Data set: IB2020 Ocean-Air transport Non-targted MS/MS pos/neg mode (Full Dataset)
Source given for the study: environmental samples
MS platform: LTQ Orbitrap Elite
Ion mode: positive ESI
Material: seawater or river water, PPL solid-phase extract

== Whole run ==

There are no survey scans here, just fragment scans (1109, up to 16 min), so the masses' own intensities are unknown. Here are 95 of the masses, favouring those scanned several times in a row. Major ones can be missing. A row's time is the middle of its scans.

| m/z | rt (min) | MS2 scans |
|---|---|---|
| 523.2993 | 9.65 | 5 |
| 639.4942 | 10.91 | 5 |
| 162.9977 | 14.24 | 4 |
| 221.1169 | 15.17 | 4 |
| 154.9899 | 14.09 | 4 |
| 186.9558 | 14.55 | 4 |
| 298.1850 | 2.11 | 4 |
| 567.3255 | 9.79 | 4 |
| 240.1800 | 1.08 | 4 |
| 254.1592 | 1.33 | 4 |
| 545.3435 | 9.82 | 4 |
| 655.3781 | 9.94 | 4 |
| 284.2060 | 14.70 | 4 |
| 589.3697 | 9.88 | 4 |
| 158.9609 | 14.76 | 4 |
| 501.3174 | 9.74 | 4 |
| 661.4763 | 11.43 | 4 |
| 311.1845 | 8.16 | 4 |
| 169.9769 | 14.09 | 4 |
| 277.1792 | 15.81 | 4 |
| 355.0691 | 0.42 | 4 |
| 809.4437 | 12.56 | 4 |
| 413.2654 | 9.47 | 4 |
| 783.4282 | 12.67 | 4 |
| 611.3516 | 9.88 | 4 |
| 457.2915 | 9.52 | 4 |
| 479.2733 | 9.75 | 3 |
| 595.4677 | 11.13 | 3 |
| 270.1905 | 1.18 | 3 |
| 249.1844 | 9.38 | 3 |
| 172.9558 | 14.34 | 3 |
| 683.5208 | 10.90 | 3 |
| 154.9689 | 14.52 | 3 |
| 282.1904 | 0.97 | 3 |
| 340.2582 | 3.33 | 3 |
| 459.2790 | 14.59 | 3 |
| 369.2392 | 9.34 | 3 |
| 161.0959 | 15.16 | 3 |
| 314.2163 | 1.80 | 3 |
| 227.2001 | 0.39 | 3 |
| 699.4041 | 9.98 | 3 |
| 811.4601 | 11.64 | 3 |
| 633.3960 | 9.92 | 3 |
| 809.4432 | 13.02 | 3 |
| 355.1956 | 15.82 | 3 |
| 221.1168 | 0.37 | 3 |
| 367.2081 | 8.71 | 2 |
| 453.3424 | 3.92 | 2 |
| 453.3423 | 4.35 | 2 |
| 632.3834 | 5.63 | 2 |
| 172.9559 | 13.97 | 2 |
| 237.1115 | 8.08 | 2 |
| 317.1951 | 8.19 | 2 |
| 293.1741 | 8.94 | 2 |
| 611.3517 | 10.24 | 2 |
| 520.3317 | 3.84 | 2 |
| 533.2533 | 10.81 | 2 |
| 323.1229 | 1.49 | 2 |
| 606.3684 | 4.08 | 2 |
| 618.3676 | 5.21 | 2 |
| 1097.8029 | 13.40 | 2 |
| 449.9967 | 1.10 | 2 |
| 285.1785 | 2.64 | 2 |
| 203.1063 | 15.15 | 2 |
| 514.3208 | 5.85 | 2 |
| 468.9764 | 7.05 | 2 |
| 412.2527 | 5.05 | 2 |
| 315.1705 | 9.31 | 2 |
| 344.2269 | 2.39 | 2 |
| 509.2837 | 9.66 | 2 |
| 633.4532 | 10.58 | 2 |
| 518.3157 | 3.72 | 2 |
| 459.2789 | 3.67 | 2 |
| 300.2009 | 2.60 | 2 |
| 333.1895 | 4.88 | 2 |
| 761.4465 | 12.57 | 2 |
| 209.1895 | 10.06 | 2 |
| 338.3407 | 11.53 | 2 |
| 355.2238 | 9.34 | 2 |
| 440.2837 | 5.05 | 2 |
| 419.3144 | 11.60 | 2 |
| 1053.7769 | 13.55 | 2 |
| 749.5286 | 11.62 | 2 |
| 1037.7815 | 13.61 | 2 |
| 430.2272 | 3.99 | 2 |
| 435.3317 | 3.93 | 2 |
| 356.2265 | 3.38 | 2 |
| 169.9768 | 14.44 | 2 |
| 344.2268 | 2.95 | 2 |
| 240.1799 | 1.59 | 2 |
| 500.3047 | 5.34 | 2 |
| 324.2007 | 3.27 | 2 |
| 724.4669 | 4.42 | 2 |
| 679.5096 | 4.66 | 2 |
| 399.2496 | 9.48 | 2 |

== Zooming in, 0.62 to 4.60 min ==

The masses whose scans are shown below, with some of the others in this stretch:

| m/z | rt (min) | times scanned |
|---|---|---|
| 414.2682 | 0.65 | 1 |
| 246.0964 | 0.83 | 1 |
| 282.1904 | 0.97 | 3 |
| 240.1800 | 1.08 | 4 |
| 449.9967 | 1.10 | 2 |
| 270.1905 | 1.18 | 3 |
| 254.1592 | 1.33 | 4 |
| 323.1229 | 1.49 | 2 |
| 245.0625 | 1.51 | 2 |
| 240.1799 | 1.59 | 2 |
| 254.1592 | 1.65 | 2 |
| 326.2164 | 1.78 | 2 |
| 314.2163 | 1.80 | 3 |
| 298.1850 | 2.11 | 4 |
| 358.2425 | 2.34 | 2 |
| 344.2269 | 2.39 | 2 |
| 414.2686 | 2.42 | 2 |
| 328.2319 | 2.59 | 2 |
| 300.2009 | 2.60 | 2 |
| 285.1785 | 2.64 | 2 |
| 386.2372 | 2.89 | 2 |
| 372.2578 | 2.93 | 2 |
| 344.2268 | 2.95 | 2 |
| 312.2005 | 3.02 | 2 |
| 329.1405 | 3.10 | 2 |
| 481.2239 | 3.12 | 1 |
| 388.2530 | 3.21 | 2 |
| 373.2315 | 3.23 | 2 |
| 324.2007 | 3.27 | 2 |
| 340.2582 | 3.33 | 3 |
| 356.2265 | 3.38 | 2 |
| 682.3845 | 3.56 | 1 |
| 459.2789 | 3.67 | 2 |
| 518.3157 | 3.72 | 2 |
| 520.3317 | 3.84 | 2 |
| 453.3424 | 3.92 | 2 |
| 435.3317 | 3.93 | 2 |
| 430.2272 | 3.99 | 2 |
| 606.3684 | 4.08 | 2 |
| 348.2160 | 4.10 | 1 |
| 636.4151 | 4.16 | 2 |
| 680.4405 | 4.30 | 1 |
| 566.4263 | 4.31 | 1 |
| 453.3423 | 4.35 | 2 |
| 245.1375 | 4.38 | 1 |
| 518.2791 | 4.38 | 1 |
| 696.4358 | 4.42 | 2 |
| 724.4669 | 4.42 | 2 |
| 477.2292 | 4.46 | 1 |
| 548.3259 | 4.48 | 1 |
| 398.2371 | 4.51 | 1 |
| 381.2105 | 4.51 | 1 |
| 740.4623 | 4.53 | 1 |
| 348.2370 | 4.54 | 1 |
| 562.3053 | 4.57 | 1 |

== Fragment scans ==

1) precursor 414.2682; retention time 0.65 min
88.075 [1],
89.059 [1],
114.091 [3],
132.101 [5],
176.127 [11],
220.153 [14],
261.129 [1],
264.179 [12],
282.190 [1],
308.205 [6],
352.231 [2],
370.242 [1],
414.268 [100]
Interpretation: C18H40NO9+; most likely C18H39NO9 as [M+H]+. No structure assigned. (p = 0.82).
Assigned peaks:
- 414.268 precursor
- 370.242 C16H36NO8+
- 352.231 C16H34NO7+
- 308.205 C14H30NO6+
- 282.190 C12H28NO6+
- 264.179 C12H26NO5+
- 220.153 C10H22NO4+
- 176.127 C8H18NO3+
- 132.101 C6H14NO2+
- 114.091 C6H12NO+
- 89.059 C4H9O2+
- 88.075 C4H10NO+
Candidates for C18H39NO9 [M+H]+, with the chance of each:
- OCCOCCOCCNCCOCCOCCOCCOCCOCCO, p=19%
- OCCOCCOCCN(CCOCCOCCO)CCOCCOCCO, p=11%
- OCCOCCOCCOCCOCCN(CCOCCO)CCOCCO (in silico), p=3%
- not listed, p=67%

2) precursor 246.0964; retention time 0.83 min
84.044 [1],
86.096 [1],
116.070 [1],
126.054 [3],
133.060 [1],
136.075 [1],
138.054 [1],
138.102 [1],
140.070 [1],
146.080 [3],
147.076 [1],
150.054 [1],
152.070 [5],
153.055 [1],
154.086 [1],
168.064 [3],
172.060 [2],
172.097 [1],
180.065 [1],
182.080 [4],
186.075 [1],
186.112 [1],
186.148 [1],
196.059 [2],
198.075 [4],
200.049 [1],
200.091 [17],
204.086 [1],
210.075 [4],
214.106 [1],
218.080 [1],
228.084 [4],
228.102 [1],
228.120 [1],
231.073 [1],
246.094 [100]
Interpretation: [M+H]+ of C10H15NO6; best candidate, uncertain: Mycosporine glycine, COC1=C(NCC(=O)O)CC(O)(CO)CC1=O. (p = 0.50).
Assigned peaks:
- 246.094 precursor
- 228.084 C10H14NO5+
- 210.075 C10H12NO4+
- 204.086 C8H14NO5+
- 200.091 C9H14NO4+
- 198.075 C9H12NO4+
- 196.059 C9H10NO4+
- 186.075 C8H12NO4+
- 182.080 C9H12NO3+
- 180.065 C9H10NO3+
- 172.060 C7H10NO4+
- 168.064 C8H10NO3+
- 154.086 C8H12NO2+
- 152.070 C8H10NO2+
- 150.054 C8H8NO2+
- 146.080 C6H12NO3+
- 140.070 C7H10NO2+
- 138.054 C7H8NO2+
- 136.075 C8H10NO+
- 126.054 C6H8NO2+
- 86.096 C5H12N+
- 84.044 C4H6NO+
Candidates for C10H15NO6 [M+H]+, with the chance of each:
- Mycosporine glycine, COC1=C(NCC(=O)O)CC(O)(CO)CC1=O, p=50%
- not listed, p=50%

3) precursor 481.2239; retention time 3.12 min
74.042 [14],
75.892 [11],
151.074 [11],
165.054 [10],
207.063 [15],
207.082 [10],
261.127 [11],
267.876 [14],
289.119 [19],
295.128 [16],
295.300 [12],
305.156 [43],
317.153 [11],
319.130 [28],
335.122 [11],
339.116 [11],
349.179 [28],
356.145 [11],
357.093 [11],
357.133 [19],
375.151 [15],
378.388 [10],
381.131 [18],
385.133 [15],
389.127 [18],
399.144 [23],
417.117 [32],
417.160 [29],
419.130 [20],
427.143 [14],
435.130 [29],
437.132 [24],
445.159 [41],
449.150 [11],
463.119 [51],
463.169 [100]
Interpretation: Tentative composition C19H38NaO12+. This ion alone may not settle the call.

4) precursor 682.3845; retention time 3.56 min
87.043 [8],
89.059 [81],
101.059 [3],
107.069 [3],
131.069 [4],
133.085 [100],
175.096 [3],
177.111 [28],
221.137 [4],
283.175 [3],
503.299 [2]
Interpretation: C28H60NO17+; most likely C28H56O17 as [M+NH4]+. No structure assigned. (p = 0.94).
Assigned peaks:
- 177.111 C8H17O4+
- 133.085 C6H13O3+
- 131.069 C6H11O3+
- 89.059 C4H9O2+
- 87.043 C4H7O2+
Candidates for C28H56O17 [M+NH4]+, with the chance of each:
- OCCOCCOCCOCCOCCOCCOCCOCCOCCOCCOCCOC1OC(CO)C(O)C(O)C1O (in silico), p=16%
- not listed, p=84%

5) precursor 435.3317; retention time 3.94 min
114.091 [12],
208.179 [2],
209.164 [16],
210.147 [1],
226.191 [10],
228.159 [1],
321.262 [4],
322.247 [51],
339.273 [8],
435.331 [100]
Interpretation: Tentative composition C24H43N4O3+. (p = 0.57).
Assigned peaks:
- 435.331 precursor
- 339.273 C18H35N4O2+
- 322.247 C18H32N3O2+
- 321.262 C18H33N4O+
- 226.191 C12H24N3O+
- 209.164 C12H21N2O+
- 208.179 C12H22N3+
- 114.091 C6H12NO+

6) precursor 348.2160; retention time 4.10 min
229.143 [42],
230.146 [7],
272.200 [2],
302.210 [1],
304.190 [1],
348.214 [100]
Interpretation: Tentative composition C20H30NO4+. (p = 0.85).
Assigned peaks:
- 348.214 precursor
- 272.200 C18H26NO+
- 229.143 C12H21O4+

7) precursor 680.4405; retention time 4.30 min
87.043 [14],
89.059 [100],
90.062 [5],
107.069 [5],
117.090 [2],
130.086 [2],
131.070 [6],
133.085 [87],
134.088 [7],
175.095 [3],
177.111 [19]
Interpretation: C30H66NO15+; most likely C30H62O15 as [M+NH4]+. No structure assigned. (p = 0.87). Likely class: Organooxygen compounds.
Assigned peaks:
- 177.111 C8H17O4+
- 133.085 C6H13O3+
- 131.070 C6H11O3+
- 107.069 C4H11O3+
- 89.059 C4H9O2+
- 87.043 C4H7O2+
Candidates for C30H62O15 [M+NH4]+, with the chance of each:
- CCOCCOCCOCCOCCOCCOCCOCCOCCOCCOCCOCCOCCOCCOCCO, p=43%
- OCCOCCOCCOCCOCCOCCOCCCCOCCOCCOCCOCCOCCOCCOCCO, p=17%
- not listed, p=40%

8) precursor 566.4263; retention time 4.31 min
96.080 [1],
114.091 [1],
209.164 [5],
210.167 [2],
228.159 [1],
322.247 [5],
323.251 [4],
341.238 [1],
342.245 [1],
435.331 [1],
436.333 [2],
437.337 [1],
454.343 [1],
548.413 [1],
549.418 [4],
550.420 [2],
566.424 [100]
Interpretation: C30H56N5O5+; most likely C30H55N5O5 as [M+H]+. No structure assigned. This scan alone may not settle the call. (p = 0.77).
Assigned peaks:
- 566.424 precursor
- 548.413 C30H54N5O4+
- 435.331 C24H43N4O3+
- 322.247 C18H32N3O2+
- 228.159 C12H22NO3+
- 209.164 C12H21N2O+
- 114.091 C6H12NO+
- 96.080 C6H10N+
Candidates for C30H55N5O5 [M+H]+, with the chance of each:
- O=C1CCCCCNC(=O)CCCCCNC(=O)CCCCCNC(=O)CCCCCNC(=O)CCCCCN1, p=32%
- not listed, p=68%

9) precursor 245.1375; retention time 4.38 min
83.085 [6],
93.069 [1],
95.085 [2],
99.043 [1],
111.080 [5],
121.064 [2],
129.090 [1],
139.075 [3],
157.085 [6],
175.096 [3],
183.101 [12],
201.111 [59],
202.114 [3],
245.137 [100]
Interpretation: The ion is C12H21O5+. (p = 0.97).
Assigned peaks:
- 245.137 precursor
- 201.111 C10H17O4+
- 183.101 C10H15O3+
- 175.096 C8H15O4+
- 157.085 C8H13O3+
- 139.075 C8H11O2+
- 111.080 C7H11O+
- 83.085 C6H11+
Candidates, with the chance of each:
- 1,4,7-trioxacyclopentadecane-8,15-dione, O=C1CCCCCCC(=O)OCCOCCO1 as [M+H]+, p=35%
- bis(2-hydroxyethyl) octanedioate, O=C(CCCCCCC(=O)OCCO)OCCO as [M+H-H2O]+, p=8%
- not listed, p=57%

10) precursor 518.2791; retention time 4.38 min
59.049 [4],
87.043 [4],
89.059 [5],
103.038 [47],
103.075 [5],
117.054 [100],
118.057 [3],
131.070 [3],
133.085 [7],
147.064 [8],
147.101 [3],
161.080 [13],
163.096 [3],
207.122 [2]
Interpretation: [M+NH4]+ of C21H40O13; best candidate, uncertain: COC(=O)COCCOCCOCCOCCOCCOCCOCCOCCOCC(=O)O. (p = 0.67). Likely class: Carboxylic acids and derivatives.
Assigned peaks:
- 161.080 C7H13O4+
- 147.064 C6H11O4+
- 133.085 C6H13O3+
- 117.054 C5H9O3+
- 103.075 C5H11O2+
- 103.038 C4H7O3+
- 89.059 C4H9O2+
- 59.049 C3H7O+
Candidates for C21H40O13 [M+NH4]+, with the chance of each:
- COC(=O)COCCOCCOCCOCCOCCOCCOCCOCCOCC(=O)O, p=67%
- not listed, p=33%

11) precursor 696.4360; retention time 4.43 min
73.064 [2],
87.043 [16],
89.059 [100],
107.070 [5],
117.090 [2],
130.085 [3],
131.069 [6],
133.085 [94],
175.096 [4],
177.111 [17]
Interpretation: Likely HO-PEG15-OH, OCCOCCOCCOCCOCCOCCOCCOCCOCCOCCOCCOCCOCCOCCOCCO (C30H62O16, [M+NH4]+). (p = 0.89). Likely class: Organooxygen compounds.
Assigned peaks:
- 177.111 C8H17O4+ (piece *CCOCCOCCOCCO)
- 133.085 C6H13O3+ (piece *CCOCCOCCO)
- 131.069 C6H11O3+
- 107.070 C4H11O3+ (piece *OCCOCCO)
- 89.059 C4H9O2+ (piece *CCOCCO)
- 87.043 C4H7O2+
Candidates for C30H62O16 [M+NH4]+, with the chance of each:
- HO-PEG15-OH, OCCOCCOCCOCCOCCOCCOCCOCCOCCOCCOCCOCCOCCOCCOCCO, p=89%
- not listed, p=11%

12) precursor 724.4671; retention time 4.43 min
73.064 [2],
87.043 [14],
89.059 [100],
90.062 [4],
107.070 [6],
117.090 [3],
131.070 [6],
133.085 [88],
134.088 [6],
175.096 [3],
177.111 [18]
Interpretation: Tentative composition C32H70NO16+. (p = 0.59).
Assigned peaks:
- 177.111 C8H17O4+
- 133.085 C6H13O3+
- 131.070 C6H11O3+
- 107.070 C4H11O3+
- 89.059 C4H9O2+
- 87.043 C4H7O2+
Candidates for C32H66O16 [M+NH4]+, with the chance of each:
- OCCOCCOCCOCCOCCOCCOCCOCCCCOCCOCCOCCOCCOCCOCCOCCO (in silico), p=11%
- CCOCCOCCOCCOCCOCCOCCOCCOCCOCCOCCOCCOCCOCCOCCOCCO, p=4%
- not listed, p=85%

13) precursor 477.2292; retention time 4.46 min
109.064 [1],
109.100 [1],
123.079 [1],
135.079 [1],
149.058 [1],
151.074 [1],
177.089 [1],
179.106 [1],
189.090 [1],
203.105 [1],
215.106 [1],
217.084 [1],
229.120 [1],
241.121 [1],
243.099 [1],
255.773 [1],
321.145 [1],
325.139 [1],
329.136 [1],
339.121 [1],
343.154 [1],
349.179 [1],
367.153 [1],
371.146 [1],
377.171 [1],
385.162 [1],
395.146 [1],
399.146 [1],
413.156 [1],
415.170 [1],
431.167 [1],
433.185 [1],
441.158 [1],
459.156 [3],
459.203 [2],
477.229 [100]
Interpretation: The ion is C20H38NaO11+. This ion alone may not settle the call.

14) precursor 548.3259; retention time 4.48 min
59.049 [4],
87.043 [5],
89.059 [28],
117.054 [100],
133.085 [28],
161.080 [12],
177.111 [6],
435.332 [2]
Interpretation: Likely COC(=O)COCCOCCOCCOCCOCCOCCOCCOCCOCCOCCO (C23H46O13, [M+NH4]+). (p = 0.73). Likely class: Carboxylic acids and derivatives.
Assigned peaks:
- 177.111 C8H17O4+ (piece *CCOCCOCCOCCO)
- 161.080 C7H13O4+
- 133.085 C6H13O3+ (piece *CCOCCOCCO)
- 117.054 C5H9O3+
- 89.059 C4H9O2+ (piece *CCOCCO)
- 87.043 C4H7O2+
Candidates for C23H46O13 [M+NH4]+, with the chance of each:
- COC(=O)COCCOCCOCCOCCOCCOCCOCCOCCOCCOCCO, p=73%
- O=C(O)CCOCCOCCOCCOCCOCCOCCOCCOCCOCCOCCO, p=4%
- not listed, p=23%

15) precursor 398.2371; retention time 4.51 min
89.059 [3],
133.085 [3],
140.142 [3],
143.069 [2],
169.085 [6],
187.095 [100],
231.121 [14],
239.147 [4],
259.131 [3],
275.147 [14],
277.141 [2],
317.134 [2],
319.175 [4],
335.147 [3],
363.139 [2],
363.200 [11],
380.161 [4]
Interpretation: C17H36NO9+; most likely C17H32O9 as [M+NH4]+. No structure assigned. (p = 0.95).
Assigned peaks:
- 363.200 C17H31O8+
- 187.095 C9H15O4+
- 169.085 C9H13O3+
Candidates for C17H32O9 [M+NH4]+, with the chance of each:
- O=C(O)CCCCCC(=O)OCCOCCOCCOCCOCCO (in silico), p=16%
- not listed, p=84%

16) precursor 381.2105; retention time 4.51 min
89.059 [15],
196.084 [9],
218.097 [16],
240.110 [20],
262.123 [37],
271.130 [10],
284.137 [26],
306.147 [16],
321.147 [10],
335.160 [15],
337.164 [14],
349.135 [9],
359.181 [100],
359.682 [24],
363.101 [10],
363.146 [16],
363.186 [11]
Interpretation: The ion is C17H33O9+. This ion alone may not settle the call.

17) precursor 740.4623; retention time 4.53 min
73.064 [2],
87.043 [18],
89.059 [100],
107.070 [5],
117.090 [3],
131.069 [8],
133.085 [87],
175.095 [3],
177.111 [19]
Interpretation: Likely HO-PEG16-OH, OCCOCCOCCOCCOCCOCCOCCOCCOCCOCCOCCOCCOCCOCCOCCOCCO (C32H66O17, [M+NH4]+). (p = 0.84). Likely class: Organooxygen compounds.
Assigned peaks:
- 177.111 C8H17O4+ (piece *CCOCCOCCOCCO)
- 133.085 C6H13O3+ (piece *CCOCCOCCO)
- 131.069 C6H11O3+
- 107.070 C4H11O3+ (piece *OCCOCCO)
- 89.059 C4H9O2+ (piece *CCOCCO)
- 87.043 C4H7O2+
Candidates for C32H66O17 [M+NH4]+, with the chance of each:
- HO-PEG16-OH, OCCOCCOCCOCCOCCOCCOCCOCCOCCOCCOCCOCCOCCOCCOCCOCCO, p=84%
- not listed, p=16%

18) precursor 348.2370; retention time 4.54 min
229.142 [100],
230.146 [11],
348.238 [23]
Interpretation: Tentative composition C17H34NO6+. (p = 0.67).
Assigned peaks:
- 348.238 precursor
- 229.142 C12H21O4+

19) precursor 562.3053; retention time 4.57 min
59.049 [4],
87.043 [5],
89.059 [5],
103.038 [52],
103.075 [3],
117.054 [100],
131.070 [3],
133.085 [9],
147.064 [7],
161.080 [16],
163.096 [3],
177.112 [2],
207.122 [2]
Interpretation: [M+NH4]+ of C23H44O14; best candidate, uncertain: COC(=O)COCCOCCOCCOCCOCCOCCOCCOCCOCCOCC(=O)O. (p = 0.63). Likely class: Carboxylic acids and derivatives.
Assigned peaks:
- 161.080 C7H13O4+
- 147.064 C6H11O4+
- 133.085 C6H13O3+
- 117.054 C5H9O3+
- 103.038 C4H7O3+
- 89.059 C4H9O2+
- 87.043 C4H7O2+
Candidates for C23H44O14 [M+NH4]+, with the chance of each:
- COC(=O)COCCOCCOCCOCCOCCOCCOCCOCCOCCOCC(=O)O, p=63%
- not listed, p=37%

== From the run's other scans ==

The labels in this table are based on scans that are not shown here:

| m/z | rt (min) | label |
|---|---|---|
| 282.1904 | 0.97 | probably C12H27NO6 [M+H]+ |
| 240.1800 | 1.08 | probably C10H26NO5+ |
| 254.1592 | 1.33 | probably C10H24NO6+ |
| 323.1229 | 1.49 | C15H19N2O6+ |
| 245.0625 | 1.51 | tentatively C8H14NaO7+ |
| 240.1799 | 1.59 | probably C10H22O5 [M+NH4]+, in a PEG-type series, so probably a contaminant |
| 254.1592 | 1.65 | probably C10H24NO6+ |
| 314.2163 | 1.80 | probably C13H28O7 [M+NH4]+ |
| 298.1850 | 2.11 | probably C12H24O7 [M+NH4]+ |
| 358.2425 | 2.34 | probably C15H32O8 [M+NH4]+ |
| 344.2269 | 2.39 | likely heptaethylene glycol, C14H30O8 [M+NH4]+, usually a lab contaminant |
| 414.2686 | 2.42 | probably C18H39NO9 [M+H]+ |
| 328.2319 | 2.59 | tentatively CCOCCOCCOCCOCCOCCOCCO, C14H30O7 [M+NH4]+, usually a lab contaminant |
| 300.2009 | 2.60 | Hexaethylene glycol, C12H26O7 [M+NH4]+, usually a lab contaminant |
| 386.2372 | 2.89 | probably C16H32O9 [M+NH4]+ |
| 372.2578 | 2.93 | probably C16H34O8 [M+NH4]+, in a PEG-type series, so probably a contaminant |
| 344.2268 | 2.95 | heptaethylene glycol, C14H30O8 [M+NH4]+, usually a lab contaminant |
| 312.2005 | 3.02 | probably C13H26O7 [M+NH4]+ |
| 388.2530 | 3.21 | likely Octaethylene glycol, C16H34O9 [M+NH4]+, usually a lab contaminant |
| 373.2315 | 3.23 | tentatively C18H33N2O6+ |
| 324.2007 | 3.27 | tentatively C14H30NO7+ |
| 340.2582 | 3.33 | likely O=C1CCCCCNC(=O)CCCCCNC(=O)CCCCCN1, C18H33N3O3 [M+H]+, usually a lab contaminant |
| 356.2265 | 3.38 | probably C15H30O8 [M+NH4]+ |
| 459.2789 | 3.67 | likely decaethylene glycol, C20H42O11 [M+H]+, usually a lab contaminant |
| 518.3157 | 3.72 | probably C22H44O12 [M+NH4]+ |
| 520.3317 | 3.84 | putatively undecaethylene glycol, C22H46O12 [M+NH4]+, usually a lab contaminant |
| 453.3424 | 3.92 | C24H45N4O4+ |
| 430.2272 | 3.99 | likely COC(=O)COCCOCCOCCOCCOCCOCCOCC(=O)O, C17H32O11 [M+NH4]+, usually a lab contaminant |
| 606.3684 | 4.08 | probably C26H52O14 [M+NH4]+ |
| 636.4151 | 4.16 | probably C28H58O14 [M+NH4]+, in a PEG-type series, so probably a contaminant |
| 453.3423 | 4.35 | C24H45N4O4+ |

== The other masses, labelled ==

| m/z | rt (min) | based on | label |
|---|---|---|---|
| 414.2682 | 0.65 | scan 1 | probably C18H39NO9 [M+H]+ |
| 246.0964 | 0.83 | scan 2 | tentatively Mycosporine glycine, C10H15NO6 [M+H]+ |
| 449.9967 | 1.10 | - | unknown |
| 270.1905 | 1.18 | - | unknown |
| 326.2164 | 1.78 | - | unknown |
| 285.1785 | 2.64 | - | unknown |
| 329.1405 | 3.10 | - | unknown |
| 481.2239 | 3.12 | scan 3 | tentatively C19H38NaO12+ |
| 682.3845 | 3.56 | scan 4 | probably C28H56O17 [M+NH4]+ |
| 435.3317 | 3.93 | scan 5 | tentatively C24H43N4O3+ |
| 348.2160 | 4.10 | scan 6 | tentatively C20H30NO4+ |
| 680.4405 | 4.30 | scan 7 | probably C30H62O15 [M+NH4]+, in a PEG-type series, so probably a contaminant |
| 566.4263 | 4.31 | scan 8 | probably C30H55N5O5 [M+H]+ |
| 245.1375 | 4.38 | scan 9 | C12H21O5+ |
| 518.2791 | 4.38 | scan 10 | tentatively COC(=O)COCCOCCOCCOCCOCCOCCOCCOCCOCC(=O)O, C21H40O13 [M+NH4]+, usually a lab contaminant |
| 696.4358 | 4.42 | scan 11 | likely HO-PEG15-OH, C30H62O16 [M+NH4]+, usually a lab contaminant |
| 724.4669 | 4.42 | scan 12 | tentatively C32H70NO16+, in a PEG-type series, so probably a contaminant |
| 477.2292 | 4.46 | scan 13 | probably C20H38NaO11+ |
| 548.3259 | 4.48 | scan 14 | likely COC(=O)COCCOCCOCCOCCOCCOCCOCCOCCOCCOCCO, C23H46O13 [M+NH4]+, usually a lab contaminant |
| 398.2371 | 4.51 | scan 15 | probably C17H32O9 [M+NH4]+ |
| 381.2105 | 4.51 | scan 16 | probably C17H33O9+ |
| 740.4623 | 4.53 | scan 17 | likely HO-PEG16-OH, C32H66O17 [M+NH4]+, usually a lab contaminant |
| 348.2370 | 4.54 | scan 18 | tentatively C17H34NO6+ |
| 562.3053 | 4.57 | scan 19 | tentatively COC(=O)COCCOCCOCCOCCOCCOCCOCCOCCOCCOCC(=O)O, C23H44O14 [M+NH4]+, usually a lab contaminant |